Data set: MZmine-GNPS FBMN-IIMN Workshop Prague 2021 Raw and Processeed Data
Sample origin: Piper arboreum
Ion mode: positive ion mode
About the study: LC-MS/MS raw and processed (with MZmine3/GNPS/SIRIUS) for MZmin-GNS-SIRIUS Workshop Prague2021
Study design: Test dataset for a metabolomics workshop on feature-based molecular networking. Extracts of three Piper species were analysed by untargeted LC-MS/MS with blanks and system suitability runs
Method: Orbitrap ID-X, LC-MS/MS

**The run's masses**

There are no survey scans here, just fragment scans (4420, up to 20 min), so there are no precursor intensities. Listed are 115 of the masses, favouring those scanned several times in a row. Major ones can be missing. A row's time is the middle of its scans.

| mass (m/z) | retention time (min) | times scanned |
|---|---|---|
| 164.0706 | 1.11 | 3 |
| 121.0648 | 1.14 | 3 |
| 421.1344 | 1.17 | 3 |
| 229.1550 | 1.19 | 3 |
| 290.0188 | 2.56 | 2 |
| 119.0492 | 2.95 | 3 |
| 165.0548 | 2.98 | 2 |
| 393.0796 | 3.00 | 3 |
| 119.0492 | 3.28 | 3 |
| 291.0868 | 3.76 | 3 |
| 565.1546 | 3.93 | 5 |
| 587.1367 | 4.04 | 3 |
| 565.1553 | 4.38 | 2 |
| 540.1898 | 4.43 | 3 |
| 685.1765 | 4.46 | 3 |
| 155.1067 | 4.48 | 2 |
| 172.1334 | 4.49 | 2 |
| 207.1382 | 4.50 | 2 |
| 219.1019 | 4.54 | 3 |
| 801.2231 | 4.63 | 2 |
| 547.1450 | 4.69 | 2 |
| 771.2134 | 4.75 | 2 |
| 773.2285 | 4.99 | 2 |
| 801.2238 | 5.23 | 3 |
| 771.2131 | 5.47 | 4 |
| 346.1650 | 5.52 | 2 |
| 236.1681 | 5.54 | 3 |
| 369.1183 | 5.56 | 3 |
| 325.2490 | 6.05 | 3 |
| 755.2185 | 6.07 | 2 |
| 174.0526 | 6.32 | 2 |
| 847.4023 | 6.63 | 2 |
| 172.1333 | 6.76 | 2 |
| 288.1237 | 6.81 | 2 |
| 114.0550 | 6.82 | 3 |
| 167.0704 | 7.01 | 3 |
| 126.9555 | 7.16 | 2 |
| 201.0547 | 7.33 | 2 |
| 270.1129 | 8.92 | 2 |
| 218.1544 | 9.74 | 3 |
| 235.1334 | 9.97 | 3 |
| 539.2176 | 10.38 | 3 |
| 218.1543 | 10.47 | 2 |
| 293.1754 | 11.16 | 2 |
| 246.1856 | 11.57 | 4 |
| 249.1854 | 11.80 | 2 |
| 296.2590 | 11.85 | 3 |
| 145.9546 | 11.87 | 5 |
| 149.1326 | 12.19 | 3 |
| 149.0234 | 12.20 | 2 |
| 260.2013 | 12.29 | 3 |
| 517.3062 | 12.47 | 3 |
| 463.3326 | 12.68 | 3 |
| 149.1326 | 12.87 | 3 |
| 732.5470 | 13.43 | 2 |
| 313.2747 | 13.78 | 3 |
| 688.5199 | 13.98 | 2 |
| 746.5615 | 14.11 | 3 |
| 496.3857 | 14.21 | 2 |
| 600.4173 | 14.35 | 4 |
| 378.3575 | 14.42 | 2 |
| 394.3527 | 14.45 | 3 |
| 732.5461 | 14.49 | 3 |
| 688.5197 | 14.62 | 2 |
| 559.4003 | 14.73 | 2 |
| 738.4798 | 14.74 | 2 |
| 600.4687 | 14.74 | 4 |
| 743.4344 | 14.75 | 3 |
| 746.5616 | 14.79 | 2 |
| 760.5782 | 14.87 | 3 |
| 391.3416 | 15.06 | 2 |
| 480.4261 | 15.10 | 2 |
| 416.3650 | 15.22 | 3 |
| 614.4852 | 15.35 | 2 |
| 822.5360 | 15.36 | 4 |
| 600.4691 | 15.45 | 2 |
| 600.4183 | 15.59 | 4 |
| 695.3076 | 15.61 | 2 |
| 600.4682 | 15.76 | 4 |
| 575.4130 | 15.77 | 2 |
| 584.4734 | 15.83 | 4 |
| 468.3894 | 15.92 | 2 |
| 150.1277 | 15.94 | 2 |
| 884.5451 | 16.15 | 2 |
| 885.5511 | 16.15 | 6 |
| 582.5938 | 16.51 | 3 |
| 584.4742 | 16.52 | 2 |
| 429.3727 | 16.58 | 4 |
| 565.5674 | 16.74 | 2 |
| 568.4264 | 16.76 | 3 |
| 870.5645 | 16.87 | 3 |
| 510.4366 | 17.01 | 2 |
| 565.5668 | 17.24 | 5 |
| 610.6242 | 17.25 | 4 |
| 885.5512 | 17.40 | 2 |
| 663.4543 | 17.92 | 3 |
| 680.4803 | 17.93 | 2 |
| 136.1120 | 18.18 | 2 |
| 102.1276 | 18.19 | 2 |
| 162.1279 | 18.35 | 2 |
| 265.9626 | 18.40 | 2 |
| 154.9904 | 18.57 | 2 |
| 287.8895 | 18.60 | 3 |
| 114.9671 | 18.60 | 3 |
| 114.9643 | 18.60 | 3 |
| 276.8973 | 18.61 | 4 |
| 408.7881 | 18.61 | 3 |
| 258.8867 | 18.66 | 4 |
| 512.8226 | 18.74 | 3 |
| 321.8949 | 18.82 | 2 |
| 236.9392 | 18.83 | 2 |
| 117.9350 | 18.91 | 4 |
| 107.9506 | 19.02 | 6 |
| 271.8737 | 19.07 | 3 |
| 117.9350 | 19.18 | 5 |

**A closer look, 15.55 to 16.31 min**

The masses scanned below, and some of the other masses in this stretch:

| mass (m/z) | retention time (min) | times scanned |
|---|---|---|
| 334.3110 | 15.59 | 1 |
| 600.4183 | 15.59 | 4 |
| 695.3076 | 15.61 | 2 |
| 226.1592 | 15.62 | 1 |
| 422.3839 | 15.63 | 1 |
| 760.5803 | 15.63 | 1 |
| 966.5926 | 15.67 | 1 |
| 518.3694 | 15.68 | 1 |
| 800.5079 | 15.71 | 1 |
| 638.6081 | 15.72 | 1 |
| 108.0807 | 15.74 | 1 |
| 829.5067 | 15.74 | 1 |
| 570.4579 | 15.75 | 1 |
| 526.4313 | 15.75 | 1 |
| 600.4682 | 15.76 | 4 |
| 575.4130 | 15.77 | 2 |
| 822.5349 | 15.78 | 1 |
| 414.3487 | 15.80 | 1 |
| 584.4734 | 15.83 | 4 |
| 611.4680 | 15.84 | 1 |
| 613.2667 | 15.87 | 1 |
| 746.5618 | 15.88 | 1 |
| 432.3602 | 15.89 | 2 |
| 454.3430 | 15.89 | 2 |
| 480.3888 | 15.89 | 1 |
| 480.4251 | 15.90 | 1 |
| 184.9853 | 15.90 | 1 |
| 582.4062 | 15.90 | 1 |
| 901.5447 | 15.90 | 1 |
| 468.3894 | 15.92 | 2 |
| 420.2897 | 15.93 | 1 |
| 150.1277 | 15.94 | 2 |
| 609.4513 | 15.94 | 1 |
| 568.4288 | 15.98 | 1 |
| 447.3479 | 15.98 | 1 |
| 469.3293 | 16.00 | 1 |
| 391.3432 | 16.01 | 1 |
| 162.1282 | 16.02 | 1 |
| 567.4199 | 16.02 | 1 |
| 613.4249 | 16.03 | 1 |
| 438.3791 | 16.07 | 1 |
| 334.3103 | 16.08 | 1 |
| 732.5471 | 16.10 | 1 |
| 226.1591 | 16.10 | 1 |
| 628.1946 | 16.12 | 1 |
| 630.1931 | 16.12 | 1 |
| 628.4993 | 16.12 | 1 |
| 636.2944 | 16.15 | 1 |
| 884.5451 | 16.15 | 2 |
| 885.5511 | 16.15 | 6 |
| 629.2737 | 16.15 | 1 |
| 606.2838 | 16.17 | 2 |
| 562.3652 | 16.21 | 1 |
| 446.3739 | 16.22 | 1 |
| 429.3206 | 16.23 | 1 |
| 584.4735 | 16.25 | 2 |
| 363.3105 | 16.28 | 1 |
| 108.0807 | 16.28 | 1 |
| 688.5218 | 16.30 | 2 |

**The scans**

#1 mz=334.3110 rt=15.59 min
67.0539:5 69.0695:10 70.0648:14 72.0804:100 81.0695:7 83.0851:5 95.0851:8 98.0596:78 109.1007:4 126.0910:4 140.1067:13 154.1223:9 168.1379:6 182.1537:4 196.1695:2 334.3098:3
The ion is C22H40NO+.
Annotated peaks: 67.0539: C5H7+ | 69.0695: C5H9+ | 70.0648: C4H8N+ | 72.0804: C4H10N+ | 81.0695: C6H9+ | 83.0851: C6H11+ | 95.0851: C7H11+ | 98.0596: C5H8NO+ | 109.1007: C8H13+ | 126.0910: C7H12NO+ | 140.1067: C8H14NO+ | 154.1223: C9H16NO+ | 168.1379: C10H18NO+ | 334.3098: C22H40NO+ (precursor)

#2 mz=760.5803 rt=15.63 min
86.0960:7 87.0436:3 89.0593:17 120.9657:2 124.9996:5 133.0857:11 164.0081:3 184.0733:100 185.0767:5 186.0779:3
Low-mass fragments fit 133.0857 C6H13O3+, 89.0593 C4H9O2+, 86.0960 C5H12N+. Commonly read as 89.0593 (polyethylene glycol unit), though other structures fit.

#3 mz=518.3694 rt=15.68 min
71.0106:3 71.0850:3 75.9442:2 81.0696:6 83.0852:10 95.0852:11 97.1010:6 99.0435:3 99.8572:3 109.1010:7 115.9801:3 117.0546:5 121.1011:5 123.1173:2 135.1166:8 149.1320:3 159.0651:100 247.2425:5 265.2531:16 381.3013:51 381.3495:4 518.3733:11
The ion is C27H52NO8+.
Annotated peaks: 81.0696: C6H9+ | 83.0852: C6H11+ | 95.0852: C7H11+ | 97.1010: C7H13+ | 109.1010: C8H13+ | 117.0546: C5H9O3+ | 121.1011: C9H13+ | 135.1166: C10H15+ | 159.0651: C7H11O4+ | 381.3013: C26H39NO+• | 518.3733: C27H52NO8+ (precursor)

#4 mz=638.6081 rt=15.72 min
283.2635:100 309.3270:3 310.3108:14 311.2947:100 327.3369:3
The ion is C40H80NO4+.
Annotated peaks: 283.2635: C18H35O2+ | 310.3108: C20H40NO+ | 311.2947: C20H39O2+

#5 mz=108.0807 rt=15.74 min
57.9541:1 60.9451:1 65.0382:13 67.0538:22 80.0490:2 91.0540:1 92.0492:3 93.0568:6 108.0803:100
The ion is C7H10N+. Class: Pyridines and derivatives.
Annotated peaks: 65.0382: C5H5+ (C2H5N lost) | 67.0538: C5H7+ (C2H3N lost) | 80.0490: C5H6N+ (C2H4 lost) | 91.0540: C7H7+ (NH3 lost) | 92.0492: C6H6N+ (CH4 lost) | 93.0568: C6H7N+• | 108.0803: C7H10N+ (precursor)

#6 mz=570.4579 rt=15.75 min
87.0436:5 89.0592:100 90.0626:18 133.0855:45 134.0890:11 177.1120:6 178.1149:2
Likely formula C29H60O9 ([M+NH4]+, ion C29H64NO9+).
Annotated peaks: 87.0436: C4H7O2+ | 89.0592: C4H9O2+ | 133.0855: C6H13O3+ | 177.1120: C8H17O4+
Chance of each structure for C29H60O9 [M+NH4]+: CCCCCCCCCCCC(C)OCCOCCOCCOCCOCCOCCOCCOCCO (26%) | CCCCCCCCCCCCCOCCOCCOCCOCCOCCOCCOCCOCCO (14%) | CCCCCCCCCCC(CC)OCCOCCOCCOCCOCCOCCOCCOCCO (in silico) (4%) | CCCCCCC(CCCCCC)OCCOCCOCCOCCOCCOCCOCCOCCO (in silico) (3%) | other (53%)

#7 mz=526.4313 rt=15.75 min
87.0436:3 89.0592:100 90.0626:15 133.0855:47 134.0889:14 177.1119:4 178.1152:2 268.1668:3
Likely formula C27H56O8 ([M+NH4]+, ion C27H60NO8+).
Chance of each structure for C27H56O8 [M+NH4]+: CCCCCCCCCCCCCOCCOCCOCCOCCOCCOCCOCCO (12%) | CCCCCCCCCCCC(C)OCCOCCOCCOCCOCCOCCOCCO (in silico) (6%) | other (82%)

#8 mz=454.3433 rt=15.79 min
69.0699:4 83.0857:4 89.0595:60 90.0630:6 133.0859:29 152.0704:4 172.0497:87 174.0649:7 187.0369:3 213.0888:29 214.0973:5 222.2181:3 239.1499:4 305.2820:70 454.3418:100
Low-mass fragments fit 133.0859 C6H13O3+, 89.0595 C4H9O2+. Commonly read as 133.0859 (polyethylene glycol unit), 89.0595 (polyethylene glycol unit), though other structures fit.

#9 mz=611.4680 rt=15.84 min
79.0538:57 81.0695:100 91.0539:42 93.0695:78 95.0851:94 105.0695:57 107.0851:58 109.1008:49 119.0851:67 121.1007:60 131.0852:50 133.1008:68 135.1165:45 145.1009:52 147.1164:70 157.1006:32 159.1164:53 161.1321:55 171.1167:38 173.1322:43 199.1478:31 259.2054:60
Level 3: related to DG 36:6, with -H2 (-2.0157 Da). Likely C39H62O5, observed as [M+H]+. Likely change: two fewer hydrogens (one more ring or double bond). The formula is firmer than the structure.
Annotated peaks: 79.0538: C6H7+ | 81.0695: C6H9+ | 91.0539: C7H7+ | 93.0695: C7H9+ | 95.0851: C7H11+ | 105.0695: C8H9+ | 107.0851: C8H11+ | 109.1008: C8H13+ | 119.0851: C9H11+ | 121.1007: C9H13+ | 131.0852: C10H11+ | 133.1008: C10H13+ | 135.1165: C10H15+ | 145.1009: C11H13+ | 147.1164: C11H15+ | 157.1006: C12H13+ | 159.1164: C12H15+ | 161.1321: C12H17+ | 171.1167: C13H15+ | 173.1322: C13H17+ | 199.1478: C15H19+ | 259.2054: C18H27O+

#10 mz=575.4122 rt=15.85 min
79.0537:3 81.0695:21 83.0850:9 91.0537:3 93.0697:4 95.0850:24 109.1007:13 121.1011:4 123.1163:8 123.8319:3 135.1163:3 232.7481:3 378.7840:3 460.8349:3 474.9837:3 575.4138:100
Comes out with scan 6, and together they fit one molecule, C29H60O9, as [M+NH4]+ there and [M+Na]+ here. From this scan alone: Low-mass fragments fit 135.1163 C10H15+, 123.1163 C9H15+, 121.1011 C9H13+, 109.1007 C8H13+, 95.0850 C7H11+, 93.0697 C7H9+, 91.0537 C7H7+, 83.0850 C6H11+, 81.0695 C6H9+, 79.0537 C6H7+. Formula candidates: C38H55O4+ 0.11.

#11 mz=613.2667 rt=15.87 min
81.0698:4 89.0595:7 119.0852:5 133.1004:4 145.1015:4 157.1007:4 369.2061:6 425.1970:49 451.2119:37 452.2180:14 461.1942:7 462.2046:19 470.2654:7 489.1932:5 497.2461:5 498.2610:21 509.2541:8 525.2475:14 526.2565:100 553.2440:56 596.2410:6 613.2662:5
Mass differences fit C2H4O2 to 553.2440, C6H10O5 to 451.2119. Low-mass fragments fit 89.0595 C4H9O2+. Formula candidates: C34H37N4O7+ 0.36.

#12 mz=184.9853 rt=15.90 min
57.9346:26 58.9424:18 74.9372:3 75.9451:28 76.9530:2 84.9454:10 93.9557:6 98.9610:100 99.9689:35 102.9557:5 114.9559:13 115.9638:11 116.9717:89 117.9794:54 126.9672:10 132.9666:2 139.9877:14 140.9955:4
Reads as inorganic or metal-containing ion.

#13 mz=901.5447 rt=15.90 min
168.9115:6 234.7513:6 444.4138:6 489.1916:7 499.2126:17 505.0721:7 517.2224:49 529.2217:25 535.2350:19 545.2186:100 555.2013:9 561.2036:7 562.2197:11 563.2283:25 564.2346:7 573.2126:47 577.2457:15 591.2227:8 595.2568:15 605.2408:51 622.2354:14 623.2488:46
Likely formula C55H72N4O7 ([M+H]+, ion C55H73N4O7+).
Annotated peaks: 444.4138: C25H54N3O3+ | 535.2350: C34H33NO5+• | 562.2197: C35H32NO6+ | 563.2283: C33H31N4O5+ | 573.2126: C34H29N4O5+ | 577.2457: C36H35NO6+• | 591.2227: C34H31N4O6+ | 595.2568: C36H37NO7+• | 605.2408: C37H35NO7+• | 623.2488: C35H35N4O7+

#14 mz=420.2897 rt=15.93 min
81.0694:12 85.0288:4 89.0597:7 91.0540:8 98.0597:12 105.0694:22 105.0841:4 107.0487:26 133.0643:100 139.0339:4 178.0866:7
Best ion formula, uncertain: C28H38NO2+.
Annotated peaks: 81.0694: C6H9+ | 85.0288: C4H5O2+ | 91.0540: C7H7+ | 98.0597: C5H8NO+ | 105.0694: C8H9+ | 107.0487: C7H7O+ | 133.0643: C9H9O+ | 178.0866: C10H12NO2+

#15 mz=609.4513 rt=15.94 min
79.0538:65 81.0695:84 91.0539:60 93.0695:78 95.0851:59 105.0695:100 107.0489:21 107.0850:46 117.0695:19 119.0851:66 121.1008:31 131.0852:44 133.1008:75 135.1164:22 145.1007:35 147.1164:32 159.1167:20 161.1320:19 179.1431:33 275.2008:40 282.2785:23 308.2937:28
Best ion formula, uncertain: C39H61O5+.
Annotated peaks: 79.0538: C6H7+ | 81.0695: C6H9+ | 91.0539: C7H7+ | 93.0695: C7H9+ | 95.0851: C7H11+ | 105.0695: C8H9+ | 107.0489: C7H7O+ | 107.0850: C8H11+ | 117.0695: C9H9+ | 119.0851: C9H11+ | 121.1008: C9H13+ | 131.0852: C10H11+ | 133.1008: C10H13+ | 135.1164: C10H15+ | 145.1007: C11H13+ | 147.1164: C11H15+ | 159.1167: C12H15+ | 161.1320: C12H17+ | 179.1431: C12H19O+ | 275.2008: C18H27O2+

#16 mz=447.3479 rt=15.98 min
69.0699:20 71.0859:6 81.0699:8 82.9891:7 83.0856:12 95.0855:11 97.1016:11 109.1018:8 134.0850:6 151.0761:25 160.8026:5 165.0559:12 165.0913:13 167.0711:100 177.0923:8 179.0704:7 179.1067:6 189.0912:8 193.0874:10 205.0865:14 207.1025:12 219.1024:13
Best ion formula, uncertain: C28H47O4+. This scan alone may not settle the call.

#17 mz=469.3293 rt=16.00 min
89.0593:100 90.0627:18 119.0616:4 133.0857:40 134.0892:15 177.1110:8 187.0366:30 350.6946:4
Best ion formula, uncertain: C28H46NaO4+. Another ion of the same compound would help confirm this.
Annotated peaks: 187.0366: C9H8NaO3+

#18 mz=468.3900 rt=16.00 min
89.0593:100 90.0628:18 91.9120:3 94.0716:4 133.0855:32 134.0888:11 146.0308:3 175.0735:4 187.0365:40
Best ion formula, uncertain: C24H54NO7+.

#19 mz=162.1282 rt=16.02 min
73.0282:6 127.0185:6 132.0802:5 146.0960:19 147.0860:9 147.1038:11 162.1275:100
Best ion formula, uncertain: C11H16N+.
Annotated peaks: 132.0802: C9H10N+ (C2H6 lost) | 146.0960: C10H12N+ (CH4 lost) | 147.1038: C10H13N+• | 162.1275: C11H16N+ (precursor)
Chance of each structure: (4-ethenylphenyl)-trimethylazanium, C=Cc1ccc([N+](C)(C)C)cc1 as [M]+ (10%) | 1,1,3-trimethyl-2,3-dihydroindol-1-ium, CC1C[N+](C)(C)c2ccccc21 as [M]+ (5%) | (2-ethenylphenyl)-trimethylazanium, C=Cc1ccccc1[N+](C)(C)C as [M]+ (4%) | 2,5-dimethyl-5,6,7,8-tetrahydroquinoline, Cc1ccc2c(n1)CCCC2C as [M+H]+ (4%) | Cc1ccc2c(c1)CC[N+]2(C)C as [M]+ (in silico) (3%) | other (74%)

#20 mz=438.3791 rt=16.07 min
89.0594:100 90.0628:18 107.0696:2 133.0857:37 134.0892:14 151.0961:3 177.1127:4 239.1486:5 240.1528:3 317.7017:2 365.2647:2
Likely formula C23H48O6 ([M+NH4]+, ion C23H52NO6+). Class: Organooxygen compounds.
Annotated peaks: 239.1486: C10H23O6+
Chance of each structure for C23H48O6 [M+NH4]+: 2-[2-[2-[2-(2-tridecoxyethoxy)ethoxy]ethoxy]ethoxy]ethanol, CCCCCCCCCCCCCOCCOCCOCCOCCOCCO (10%) | CCCCCCCCCCCC(C)OCCOCCOCCOCCOCCO (in silico) (7%) | other (83%)

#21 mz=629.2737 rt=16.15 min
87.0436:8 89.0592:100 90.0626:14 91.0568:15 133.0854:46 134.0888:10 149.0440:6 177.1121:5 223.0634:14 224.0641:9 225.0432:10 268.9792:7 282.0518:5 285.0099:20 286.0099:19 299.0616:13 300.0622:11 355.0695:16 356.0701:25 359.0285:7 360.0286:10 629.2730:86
Low-mass fragments fit 133.0854 C6H13O3+, 89.0592 C4H9O2+, 87.0436 C4H7O2+. Commonly read as 133.0854 (polyethylene glycol unit), 89.0592 (polyethylene glycol unit), though other structures fit.

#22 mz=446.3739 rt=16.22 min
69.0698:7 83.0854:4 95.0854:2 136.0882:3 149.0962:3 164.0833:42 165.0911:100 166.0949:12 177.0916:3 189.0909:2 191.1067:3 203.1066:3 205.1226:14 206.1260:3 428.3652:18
Low-mass fragments fit 165.0911 C10H13O2+, 69.0698 C5H9+.

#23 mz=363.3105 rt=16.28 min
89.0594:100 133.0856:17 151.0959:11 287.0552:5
Likely 3,6,9,12-Tetraoxatetracosan-1-ol, CCCCCCCCCCCCOCCOCCOCCOCCO or a close isomer (C20H42O5, [M+H]+).
Annotated peaks: 151.0959: C6H15O4+
Chance of each structure for C20H42O5 [M+H]+: 3,6,9,12-Tetraoxatetracosan-1-ol, CCCCCCCCCCCCOCCOCCOCCOCCO (49%) | 1-[2-[2-[2-(2-hexoxyethoxy)ethoxy]ethoxy]ethoxy]hexane, CCCCCCOCCOCCOCCOCCOCCCCCC (10%) | 1-[2-[2-[2-(2-pentoxyethoxy)ethoxy]ethoxy]ethoxy]heptane, CCCCCCCOCCOCCOCCOCCOCCCCC (10%) | 2-[2-[2-[2-(4-methylundecoxy)ethoxy]ethoxy]ethoxy]ethanol, CCCCCCCC(C)CCCOCCOCCOCCOCCO (3%) | other (28%)

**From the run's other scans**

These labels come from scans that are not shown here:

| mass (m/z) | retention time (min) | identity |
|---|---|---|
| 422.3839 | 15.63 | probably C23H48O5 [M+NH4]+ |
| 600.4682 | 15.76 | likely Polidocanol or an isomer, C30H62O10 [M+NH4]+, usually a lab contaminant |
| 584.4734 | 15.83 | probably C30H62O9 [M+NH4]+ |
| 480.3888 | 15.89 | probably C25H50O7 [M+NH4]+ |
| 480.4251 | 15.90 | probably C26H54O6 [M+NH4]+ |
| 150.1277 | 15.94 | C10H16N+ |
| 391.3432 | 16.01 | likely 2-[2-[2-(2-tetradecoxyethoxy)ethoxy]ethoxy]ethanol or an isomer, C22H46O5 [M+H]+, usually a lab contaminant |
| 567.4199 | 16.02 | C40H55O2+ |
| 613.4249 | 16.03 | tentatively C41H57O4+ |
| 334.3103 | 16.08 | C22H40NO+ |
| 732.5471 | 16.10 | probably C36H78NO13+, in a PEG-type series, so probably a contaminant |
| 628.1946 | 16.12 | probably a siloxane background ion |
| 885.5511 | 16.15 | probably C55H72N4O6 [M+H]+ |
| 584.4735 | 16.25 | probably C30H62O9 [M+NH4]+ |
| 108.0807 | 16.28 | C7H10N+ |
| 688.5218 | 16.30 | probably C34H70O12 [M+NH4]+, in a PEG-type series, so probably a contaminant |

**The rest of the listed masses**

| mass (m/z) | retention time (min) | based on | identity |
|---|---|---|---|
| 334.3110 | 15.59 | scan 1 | C22H40NO+ |
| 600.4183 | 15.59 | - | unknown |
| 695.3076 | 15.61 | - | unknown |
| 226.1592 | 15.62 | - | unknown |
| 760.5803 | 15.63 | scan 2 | unknown |
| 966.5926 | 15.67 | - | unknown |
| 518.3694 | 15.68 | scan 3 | C27H52NO8+ |
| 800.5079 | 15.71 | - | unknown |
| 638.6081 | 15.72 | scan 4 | C40H80NO4+ |
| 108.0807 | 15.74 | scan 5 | C7H10N+ |
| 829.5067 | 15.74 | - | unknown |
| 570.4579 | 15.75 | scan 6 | probably C29H60O9 [M+NH4]+ |
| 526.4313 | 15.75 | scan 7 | probably C27H56O8 [M+NH4]+ |
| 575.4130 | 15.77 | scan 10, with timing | probably [M+Na]+ of the molecule that gives 570.4579 (C29H60O9) |
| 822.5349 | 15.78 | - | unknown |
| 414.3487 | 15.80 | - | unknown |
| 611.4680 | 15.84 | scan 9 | probably C39H62O5 [M+H]+ |
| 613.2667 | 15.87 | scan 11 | unknown |
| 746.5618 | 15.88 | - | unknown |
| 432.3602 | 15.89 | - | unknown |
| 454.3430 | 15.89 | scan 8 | unknown |
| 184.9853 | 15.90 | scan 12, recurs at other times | probably an inorganic or metal-containing ion (perhaps background, or a peak's tail) |
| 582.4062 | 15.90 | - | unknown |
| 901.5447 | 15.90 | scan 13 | probably C55H72N4O7 [M+H]+ |
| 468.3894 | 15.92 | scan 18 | tentatively C24H54NO7+ |
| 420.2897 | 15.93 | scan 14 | tentatively C28H38NO2+ |
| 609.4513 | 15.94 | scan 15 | tentatively C39H61O5+ |
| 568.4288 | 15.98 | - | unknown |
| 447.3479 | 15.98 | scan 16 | tentatively C28H47O4+ |
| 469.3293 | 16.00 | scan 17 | tentatively C28H46NaO4+ |
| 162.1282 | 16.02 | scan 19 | tentatively C11H16N+ |
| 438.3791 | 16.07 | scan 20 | probably C23H48O6 [M+NH4]+ |
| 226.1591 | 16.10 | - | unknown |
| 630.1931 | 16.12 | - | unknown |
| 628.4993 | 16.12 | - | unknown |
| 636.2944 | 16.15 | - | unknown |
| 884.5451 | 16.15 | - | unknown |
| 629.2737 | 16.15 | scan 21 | unknown |
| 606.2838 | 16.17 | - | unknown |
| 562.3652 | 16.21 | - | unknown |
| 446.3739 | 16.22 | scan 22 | unknown |
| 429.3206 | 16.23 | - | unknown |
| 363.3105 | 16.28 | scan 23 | likely 3,6,9,12-Tetraoxatetracosan-1-ol or an isomer, C20H42O5 [M+H]+, usually a lab contaminant |

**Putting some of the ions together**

- At 15.75 min, 2 masses probably come from one molecule, C29H60O9: 570.4579 [M+NH4]+ and 575.4130 [M+Na]+.